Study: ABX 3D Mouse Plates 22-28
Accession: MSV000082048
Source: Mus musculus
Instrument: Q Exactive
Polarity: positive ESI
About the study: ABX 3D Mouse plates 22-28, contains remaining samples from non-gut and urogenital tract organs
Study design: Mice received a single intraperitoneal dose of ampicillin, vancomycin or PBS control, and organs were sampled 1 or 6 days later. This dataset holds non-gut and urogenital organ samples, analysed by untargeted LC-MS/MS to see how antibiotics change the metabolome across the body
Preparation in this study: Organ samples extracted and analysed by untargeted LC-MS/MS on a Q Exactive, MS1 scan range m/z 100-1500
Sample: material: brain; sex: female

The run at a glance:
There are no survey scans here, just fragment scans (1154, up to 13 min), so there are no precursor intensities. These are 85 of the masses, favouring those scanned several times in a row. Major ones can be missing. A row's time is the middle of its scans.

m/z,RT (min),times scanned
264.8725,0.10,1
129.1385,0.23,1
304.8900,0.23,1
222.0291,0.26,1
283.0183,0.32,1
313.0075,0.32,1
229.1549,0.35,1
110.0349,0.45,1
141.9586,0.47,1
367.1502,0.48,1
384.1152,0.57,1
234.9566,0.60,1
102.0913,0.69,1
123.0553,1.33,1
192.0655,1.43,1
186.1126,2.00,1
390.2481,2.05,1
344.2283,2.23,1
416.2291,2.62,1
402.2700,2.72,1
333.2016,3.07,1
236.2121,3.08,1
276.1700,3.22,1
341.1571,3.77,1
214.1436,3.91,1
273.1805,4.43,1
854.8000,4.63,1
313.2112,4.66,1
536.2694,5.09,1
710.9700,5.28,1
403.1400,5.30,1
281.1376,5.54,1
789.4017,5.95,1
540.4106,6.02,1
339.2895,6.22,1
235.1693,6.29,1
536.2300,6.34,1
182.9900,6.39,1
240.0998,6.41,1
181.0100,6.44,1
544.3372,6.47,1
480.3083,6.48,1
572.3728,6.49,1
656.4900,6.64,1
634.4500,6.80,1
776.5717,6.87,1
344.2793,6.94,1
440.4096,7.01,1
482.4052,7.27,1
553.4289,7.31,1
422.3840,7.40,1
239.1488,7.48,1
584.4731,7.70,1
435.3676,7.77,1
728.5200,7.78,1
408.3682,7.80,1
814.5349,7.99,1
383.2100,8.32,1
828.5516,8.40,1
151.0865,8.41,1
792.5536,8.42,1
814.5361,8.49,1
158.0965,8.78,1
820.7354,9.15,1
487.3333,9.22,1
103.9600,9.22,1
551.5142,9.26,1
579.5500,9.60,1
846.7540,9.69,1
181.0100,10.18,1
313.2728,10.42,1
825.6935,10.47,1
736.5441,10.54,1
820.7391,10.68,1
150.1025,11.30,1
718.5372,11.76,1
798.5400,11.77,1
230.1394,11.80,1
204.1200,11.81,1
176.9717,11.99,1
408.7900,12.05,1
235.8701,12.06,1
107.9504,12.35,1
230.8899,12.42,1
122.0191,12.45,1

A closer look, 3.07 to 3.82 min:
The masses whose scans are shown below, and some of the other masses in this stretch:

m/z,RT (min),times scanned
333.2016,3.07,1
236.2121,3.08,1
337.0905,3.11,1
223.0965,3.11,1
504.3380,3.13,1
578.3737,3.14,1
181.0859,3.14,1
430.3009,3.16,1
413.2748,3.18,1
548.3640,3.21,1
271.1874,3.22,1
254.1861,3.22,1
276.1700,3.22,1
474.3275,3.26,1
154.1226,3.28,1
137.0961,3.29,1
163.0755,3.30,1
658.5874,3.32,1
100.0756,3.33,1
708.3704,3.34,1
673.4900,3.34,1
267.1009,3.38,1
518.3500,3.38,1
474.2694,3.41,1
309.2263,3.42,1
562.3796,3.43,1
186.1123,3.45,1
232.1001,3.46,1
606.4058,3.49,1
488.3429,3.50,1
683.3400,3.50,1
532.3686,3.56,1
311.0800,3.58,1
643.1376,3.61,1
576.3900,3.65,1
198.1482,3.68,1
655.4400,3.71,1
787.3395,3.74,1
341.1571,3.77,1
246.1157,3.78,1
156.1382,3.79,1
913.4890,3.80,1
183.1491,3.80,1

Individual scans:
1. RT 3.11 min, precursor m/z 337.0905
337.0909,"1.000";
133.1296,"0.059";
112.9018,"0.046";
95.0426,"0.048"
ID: The ion is C15H14N4NaO4+. Another ion of the same compound would help confirm this.

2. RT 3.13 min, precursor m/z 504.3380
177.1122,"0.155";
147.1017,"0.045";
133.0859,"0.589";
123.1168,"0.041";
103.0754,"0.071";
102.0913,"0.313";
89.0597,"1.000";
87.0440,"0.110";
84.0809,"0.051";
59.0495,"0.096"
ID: The ion is C22H50NO11+. Likely class: Organooxygen compounds.
Fragment ions: 59.0495: C3H7O+; 87.0440: C4H7O2+; 89.0597: C4H9O2+; 103.0754: C5H11O2+; 123.1168: C9H15+; 133.0859: C6H13O3+; 147.1017: C7H15O3+; 177.1122: C8H17O4+

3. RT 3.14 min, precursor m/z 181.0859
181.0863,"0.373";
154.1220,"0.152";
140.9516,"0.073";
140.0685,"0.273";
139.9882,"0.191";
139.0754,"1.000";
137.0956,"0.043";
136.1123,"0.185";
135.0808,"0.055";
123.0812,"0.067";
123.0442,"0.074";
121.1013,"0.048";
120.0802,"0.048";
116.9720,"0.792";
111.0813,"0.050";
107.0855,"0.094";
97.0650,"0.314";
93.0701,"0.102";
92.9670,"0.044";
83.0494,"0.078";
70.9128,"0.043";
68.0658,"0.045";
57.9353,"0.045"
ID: The ion is C10H13O3+. A better scan would help confirm this.

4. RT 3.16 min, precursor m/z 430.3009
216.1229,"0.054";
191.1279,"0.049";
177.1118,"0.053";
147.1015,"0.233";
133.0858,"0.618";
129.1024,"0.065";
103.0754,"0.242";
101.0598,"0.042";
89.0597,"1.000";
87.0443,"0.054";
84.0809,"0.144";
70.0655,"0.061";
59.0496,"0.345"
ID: Likely formula C19H40O9 ([M+NH4]+, ion C19H44NO9+). Likely class: Organooxygen compounds.
Fragment ions: 59.0496: C3H7O+; 87.0443: C4H7O2+; 89.0597: C4H9O2+; 101.0598: C5H9O2+; 103.0754: C5H11O2+; 133.0858: C6H13O3+; 147.1015: C7H15O3+; 177.1118: C8H17O4+; 191.1279: C9H19O4+; 216.1229: C10H18NO4+

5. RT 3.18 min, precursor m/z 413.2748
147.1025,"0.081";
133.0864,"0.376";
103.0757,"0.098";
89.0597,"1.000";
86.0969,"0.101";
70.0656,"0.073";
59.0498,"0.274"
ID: Comes out with scan 4, and the two masses fit one molecule, C19H40O9, as [M+NH4]+ there and [M+H]+ here. Without that clue: Low-mass fragments fit 133.0864 C6H13O3+, 103.0757 C5H11O2+, 89.0597 C4H9O2+, 86.0969 C5H12N+, 70.0656 C4H8N+, 59.0498 C3H7O+.

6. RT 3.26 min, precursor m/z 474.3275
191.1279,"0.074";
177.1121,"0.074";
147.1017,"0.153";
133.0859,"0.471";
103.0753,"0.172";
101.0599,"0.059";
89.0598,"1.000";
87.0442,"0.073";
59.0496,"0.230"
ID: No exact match. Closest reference: undecaethylene glycol, OCCOCCOCCOCCOCCOCCOCCOCCOCCOCCOCCO ([M+NH4]+ 520.3328), shifted by -46.0055 (-CH2O2). Ion C21H48NO10+, neutral C21H44O10. Treat the relationship as a lead only.
Fragment ions: 87.0442: C4H7O2+; 89.0598: C4H9O2+; 133.0859: C6H13O3+; 177.1121: C8H17O4+

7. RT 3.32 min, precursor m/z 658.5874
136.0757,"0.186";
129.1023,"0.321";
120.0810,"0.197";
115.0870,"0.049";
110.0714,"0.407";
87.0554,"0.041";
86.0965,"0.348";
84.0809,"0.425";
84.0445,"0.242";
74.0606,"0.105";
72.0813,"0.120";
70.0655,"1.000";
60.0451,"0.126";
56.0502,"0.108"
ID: Low-mass fragments fit 136.0757 C8H10NO+, 129.1023 C6H13N2O+, 120.0810 C8H10N+, 110.0714 C5H8N3+, 86.0965 C5H12N+, 84.0809 C5H10N+, 84.0445 C4H6NO+, 74.0606 C3H8NO+, 72.0813 C4H10N+, 70.0655 C4H8N+. Candidate ion formulas, none certain: C41H76N3O3+, score 0.13.

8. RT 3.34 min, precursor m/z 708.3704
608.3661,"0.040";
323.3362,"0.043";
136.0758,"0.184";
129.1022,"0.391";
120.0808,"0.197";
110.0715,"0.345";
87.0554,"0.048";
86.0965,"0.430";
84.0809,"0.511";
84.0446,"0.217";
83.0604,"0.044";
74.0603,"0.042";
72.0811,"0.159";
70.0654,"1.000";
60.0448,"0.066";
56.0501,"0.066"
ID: Low-mass fragments fit 136.0758 C8H10NO+, 129.1022 C6H13N2O+, 120.0808 C8H10N+, 110.0715 C5H8N3+, 86.0965 C5H12N+, 84.0809 C5H10N+, 84.0446 C4H6NO+, 72.0811 C4H10N+, 70.0654 C4H8N+, 60.0448 C2H6NO+, 56.0501 C3H6N+. Candidate ion formulas, none certain: C35H54N3O12+, score 0.10.

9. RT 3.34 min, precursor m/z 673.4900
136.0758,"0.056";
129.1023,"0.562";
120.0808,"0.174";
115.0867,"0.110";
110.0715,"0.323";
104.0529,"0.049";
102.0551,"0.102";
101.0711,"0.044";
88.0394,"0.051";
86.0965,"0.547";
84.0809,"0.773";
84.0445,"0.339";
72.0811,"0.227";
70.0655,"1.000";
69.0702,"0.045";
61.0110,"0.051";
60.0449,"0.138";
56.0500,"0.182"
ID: Tentative composition C38H65N4O6+.
Fragment ions: 56.0500: C3H6N+; 60.0449: C2H6NO+; 69.0702: C5H9+; 70.0655: C4H8N+; 72.0811: C4H10N+; 84.0445: C4H6NO+; 84.0809: C5H10N+; 86.0965: C5H12N+; 88.0394: C3H6NO2+; 101.0711: C4H9N2O+; 102.0551: C4H8NO2+; 110.0715: C5H8N3+; 115.0867: C5H11N2O+; 120.0808: C8H10N+; 129.1023: C6H13N2O+; 136.0758: C8H10NO+

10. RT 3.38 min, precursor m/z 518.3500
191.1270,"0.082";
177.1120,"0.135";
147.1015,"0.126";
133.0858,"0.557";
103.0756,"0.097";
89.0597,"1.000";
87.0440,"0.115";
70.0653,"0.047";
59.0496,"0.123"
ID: Low-mass fragments fit 147.1015 C7H15O3+, 133.0858 C6H13O3+, 103.0756 C5H11O2+, 89.0597 C4H9O2+, 87.0440 C4H7O2+, 59.0496 C3H7O+. Candidate ion formulas, none certain: C27H52NO6S+, score 0.35.

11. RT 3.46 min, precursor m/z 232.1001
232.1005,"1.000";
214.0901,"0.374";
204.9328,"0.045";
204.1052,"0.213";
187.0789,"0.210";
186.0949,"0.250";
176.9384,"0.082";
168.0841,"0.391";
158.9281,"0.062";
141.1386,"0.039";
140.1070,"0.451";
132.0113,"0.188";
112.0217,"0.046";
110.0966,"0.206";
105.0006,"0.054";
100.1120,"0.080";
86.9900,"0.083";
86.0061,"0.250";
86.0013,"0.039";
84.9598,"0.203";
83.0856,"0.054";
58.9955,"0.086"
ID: Tentative composition C10H18NO3S+.
Fragment ions: 58.9955: C2H3S+; 83.0856: C6H11+; 86.0061: C3H4NS+; 86.9900: C3H3OS+; 100.1120: C6H14N+; 105.0006: C3H5O2S+; 110.0966: C7H12N+; 112.0217: C5H6NS+; 132.0113: C4H6NO2S+; 140.1070: C8H14NO+ loss of C2H4O2S; 168.0841: C9H14NS+ loss of CH2O2 + H2O; 186.0949: C9H16NOS+ loss of CH2O2; 187.0789: C9H15O2S+ loss of CH3NO; 204.1052: C9H18NO2S+ loss of CO; 214.0901: C10H16NO2S+ loss of H2O; 232.1005: precursor
Possible structures for C10H17NO3S [M+H]+ (probability): CCCCCC(=O)C1NC(C(=O)O)CS1 (in silico) 0.17; none of these 0.83

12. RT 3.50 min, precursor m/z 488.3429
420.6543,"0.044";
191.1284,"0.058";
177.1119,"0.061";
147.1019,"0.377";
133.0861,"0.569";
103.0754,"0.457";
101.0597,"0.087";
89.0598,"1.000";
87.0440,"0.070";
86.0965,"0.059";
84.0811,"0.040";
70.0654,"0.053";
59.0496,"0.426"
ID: Likely formula C22H46O10 ([M+NH4]+, ion C22H50NO10+). Likely class: Organooxygen compounds.
Fragment ions: 59.0496: C3H7O+; 87.0440: C4H7O2+; 89.0598: C4H9O2+; 101.0597: C5H9O2+; 103.0754: C5H11O2+; 133.0861: C6H13O3+; 147.1019: C7H15O3+; 177.1119: C8H17O4+; 191.1284: C9H19O4+
Possible structures for C22H46O10 [M+NH4]+ (probability): CCCOCCOCCOCCOCCOCCOCCOCCOCCOCCOC 0.28; COCCOCCOCCOCCOCCOCCOCCOCCOCCOC(C)C 0.11; none of these 0.61

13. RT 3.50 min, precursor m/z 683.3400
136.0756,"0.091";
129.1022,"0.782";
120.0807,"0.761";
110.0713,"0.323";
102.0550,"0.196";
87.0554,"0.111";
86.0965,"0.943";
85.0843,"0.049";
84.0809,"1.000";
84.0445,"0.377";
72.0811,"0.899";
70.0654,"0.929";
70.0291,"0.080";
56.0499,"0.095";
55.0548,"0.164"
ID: Low-mass fragments fit 136.0756 C8H10NO+, 129.1022 C6H13N2O+, 120.0807 C8H10N+, 110.0713 C5H8N3+, 102.0550 C4H8NO2+, 87.0554 C3H7N2O+, 86.0965 C5H12N+, 84.0809 C5H10N+, 84.0445 C4H6NO+, 72.0811 C4H10N+, 70.0654 C4H8N+, 70.0291 C3H4NO+, 56.0499 C3H6N+, 55.0548 C4H7+.

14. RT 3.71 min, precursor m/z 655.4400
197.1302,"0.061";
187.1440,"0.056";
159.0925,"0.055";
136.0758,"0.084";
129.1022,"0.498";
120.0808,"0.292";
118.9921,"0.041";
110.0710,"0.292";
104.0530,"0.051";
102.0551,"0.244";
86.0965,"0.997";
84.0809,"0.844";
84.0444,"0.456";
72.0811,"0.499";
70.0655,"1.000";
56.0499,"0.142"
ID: Low-mass fragments fit 136.0758 C8H10NO+, 129.1022 C6H13N2O+, 120.0808 C8H10N+, 110.0710 C5H8N3+, 102.0551 C4H8NO2+, 86.0965 C5H12N+, 84.0809 C5H10N+, 84.0444 C4H6NO+, 72.0811 C4H10N+, 70.0655 C4H8N+, 56.0499 C3H6N+.

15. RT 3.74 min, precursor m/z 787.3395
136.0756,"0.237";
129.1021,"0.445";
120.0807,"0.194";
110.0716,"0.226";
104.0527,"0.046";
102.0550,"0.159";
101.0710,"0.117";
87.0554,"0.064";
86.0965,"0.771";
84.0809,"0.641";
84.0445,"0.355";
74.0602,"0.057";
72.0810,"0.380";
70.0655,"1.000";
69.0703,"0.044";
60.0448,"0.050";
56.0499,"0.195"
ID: Low-mass fragments fit 136.0756 C8H10NO+, 129.1021 C6H13N2O+, 120.0807 C8H10N+, 110.0716 C5H8N3+, 102.0550 C4H8NO2+, 101.0710 C4H9N2O+, 87.0554 C3H7N2O+, 86.0965 C5H12N+, 84.0809 C5H10N+, 84.0445 C4H6NO+, 74.0602 C3H8NO+, 72.0810 C4H10N+, 70.0655 C4H8N+, 56.0499 C3H6N+.

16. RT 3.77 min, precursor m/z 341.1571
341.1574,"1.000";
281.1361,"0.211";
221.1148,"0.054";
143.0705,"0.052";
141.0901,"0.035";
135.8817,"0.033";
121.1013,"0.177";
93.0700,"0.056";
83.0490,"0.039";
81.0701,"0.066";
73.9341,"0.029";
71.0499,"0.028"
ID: Likely formula C15H26O7 ([M+Na]+, ion C15H26NaO7+).
Fragment ions: 71.0499: C4H7O+; 81.0701: C6H9+; 83.0490: C5H7O+; 93.0700: C7H9+; 121.1013: C9H13+; 141.0901: C8H13O2+; 143.0705: C7H11O3+; 221.1148: C11H18NaO3+; 281.1361: C13H22NaO5+ loss of C2H4O2; 341.1574: precursor

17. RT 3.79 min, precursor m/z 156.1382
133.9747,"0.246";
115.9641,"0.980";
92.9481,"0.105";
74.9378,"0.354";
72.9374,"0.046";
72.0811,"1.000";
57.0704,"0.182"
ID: Likely formula C9H17NO ([M+H]+, ion C9H18NO+). Some main peaks are unassigned, so the spectrum may be mixed.

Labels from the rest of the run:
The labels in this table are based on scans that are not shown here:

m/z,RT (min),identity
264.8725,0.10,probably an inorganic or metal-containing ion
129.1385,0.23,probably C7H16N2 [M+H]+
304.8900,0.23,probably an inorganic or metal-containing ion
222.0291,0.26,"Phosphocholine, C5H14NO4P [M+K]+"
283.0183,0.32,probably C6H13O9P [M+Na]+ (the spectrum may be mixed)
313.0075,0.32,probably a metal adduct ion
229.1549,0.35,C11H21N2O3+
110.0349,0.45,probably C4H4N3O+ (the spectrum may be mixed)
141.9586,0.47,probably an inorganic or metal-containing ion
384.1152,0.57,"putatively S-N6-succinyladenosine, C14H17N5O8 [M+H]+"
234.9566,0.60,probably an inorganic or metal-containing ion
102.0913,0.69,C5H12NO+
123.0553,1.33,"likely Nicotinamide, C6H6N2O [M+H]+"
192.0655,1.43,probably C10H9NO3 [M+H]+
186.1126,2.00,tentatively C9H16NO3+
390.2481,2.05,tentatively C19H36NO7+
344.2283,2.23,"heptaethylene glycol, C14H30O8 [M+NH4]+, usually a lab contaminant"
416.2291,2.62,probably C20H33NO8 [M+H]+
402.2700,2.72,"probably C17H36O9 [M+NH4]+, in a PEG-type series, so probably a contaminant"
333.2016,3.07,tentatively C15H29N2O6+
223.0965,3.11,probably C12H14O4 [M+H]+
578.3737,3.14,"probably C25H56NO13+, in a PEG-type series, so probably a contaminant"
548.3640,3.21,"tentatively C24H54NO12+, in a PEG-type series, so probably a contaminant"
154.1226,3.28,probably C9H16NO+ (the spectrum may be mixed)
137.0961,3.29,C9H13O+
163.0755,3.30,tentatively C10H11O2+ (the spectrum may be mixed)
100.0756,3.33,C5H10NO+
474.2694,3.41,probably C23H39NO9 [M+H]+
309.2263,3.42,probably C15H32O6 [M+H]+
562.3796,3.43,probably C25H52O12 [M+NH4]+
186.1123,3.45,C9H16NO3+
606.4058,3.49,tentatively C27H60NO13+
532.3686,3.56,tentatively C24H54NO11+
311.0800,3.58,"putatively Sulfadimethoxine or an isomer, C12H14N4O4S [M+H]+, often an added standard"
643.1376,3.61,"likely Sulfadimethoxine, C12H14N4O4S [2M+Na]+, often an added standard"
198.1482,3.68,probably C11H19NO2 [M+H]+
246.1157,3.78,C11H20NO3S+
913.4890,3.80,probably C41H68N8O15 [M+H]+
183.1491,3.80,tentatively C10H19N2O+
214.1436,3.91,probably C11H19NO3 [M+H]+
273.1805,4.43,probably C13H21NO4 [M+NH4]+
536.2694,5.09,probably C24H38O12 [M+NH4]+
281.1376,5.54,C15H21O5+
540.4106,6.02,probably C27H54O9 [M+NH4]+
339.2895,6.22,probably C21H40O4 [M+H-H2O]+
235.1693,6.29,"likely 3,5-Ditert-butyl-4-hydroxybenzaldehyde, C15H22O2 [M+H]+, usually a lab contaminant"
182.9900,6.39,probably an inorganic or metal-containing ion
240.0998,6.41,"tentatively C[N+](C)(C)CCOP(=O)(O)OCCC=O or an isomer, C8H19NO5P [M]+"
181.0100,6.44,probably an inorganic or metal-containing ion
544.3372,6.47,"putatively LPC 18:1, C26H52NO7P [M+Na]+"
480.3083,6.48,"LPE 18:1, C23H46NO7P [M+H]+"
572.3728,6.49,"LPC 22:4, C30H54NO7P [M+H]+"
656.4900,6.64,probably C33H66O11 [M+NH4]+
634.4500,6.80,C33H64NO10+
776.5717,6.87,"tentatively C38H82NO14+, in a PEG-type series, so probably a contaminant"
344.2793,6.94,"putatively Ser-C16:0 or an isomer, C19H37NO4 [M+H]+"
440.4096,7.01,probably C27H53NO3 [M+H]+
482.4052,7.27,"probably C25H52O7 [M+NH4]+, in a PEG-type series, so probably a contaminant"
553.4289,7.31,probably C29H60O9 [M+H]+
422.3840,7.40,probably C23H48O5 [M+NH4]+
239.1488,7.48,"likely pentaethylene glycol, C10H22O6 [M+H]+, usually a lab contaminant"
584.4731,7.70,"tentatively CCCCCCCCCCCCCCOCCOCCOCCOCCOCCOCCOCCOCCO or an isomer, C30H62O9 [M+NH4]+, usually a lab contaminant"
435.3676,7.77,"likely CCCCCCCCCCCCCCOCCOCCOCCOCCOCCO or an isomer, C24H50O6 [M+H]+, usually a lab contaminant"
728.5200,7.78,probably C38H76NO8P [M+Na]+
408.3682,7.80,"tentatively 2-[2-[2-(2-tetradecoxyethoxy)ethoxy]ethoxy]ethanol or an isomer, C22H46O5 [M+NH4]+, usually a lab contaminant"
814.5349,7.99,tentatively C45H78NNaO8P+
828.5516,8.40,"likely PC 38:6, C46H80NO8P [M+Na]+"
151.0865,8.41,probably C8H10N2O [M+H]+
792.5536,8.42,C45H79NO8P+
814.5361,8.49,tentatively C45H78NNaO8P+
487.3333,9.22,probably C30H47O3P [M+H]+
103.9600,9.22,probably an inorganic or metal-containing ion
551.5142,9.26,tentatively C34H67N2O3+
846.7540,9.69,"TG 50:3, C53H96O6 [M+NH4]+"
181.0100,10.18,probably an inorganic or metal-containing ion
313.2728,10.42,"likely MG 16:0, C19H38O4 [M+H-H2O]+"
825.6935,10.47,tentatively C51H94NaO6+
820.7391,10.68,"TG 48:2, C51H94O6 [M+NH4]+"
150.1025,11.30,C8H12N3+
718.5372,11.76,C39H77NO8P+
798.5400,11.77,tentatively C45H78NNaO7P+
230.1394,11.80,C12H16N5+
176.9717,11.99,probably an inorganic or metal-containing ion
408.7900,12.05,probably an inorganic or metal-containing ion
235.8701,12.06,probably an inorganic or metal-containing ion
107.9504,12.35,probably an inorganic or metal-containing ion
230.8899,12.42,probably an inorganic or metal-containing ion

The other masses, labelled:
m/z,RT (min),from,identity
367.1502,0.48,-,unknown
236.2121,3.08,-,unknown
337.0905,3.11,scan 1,probably C15H14N4NaO4+
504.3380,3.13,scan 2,"C22H50NO11+, in a PEG-type series, so probably a contaminant"
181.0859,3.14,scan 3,probably C10H13O3+
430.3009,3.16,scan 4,probably C19H40O9 [M+NH4]+
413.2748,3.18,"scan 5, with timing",probably [M+H]+ of the molecule that gives 430.3009 (C19H40O9)
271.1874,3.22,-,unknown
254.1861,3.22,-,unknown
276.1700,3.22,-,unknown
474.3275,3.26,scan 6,probably C21H44O10 [M+NH4]+
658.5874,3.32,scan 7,unknown
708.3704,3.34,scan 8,unknown
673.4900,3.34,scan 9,tentatively C38H65N4O6+
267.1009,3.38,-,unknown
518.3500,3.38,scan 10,unknown
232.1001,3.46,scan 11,tentatively C10H18NO3S+
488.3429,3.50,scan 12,probably C22H46O10 [M+NH4]+
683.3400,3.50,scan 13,unknown
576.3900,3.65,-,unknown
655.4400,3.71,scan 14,unknown
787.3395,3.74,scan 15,unknown
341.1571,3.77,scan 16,probably C15H26O7 [M+Na]+
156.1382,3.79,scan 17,probably C9H17NO [M+H]+ (the spectrum may be mixed)
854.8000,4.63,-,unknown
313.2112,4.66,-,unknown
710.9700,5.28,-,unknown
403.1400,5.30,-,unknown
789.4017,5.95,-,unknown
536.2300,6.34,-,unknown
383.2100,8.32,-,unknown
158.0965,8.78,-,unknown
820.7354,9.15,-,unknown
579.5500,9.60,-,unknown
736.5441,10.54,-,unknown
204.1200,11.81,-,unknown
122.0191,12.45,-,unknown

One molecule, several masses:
- At 3.16 min, 2 masses probably come from one molecule, C19H40O9: 430.3009 [M+NH4]+ and 413.2748 [M+H]+.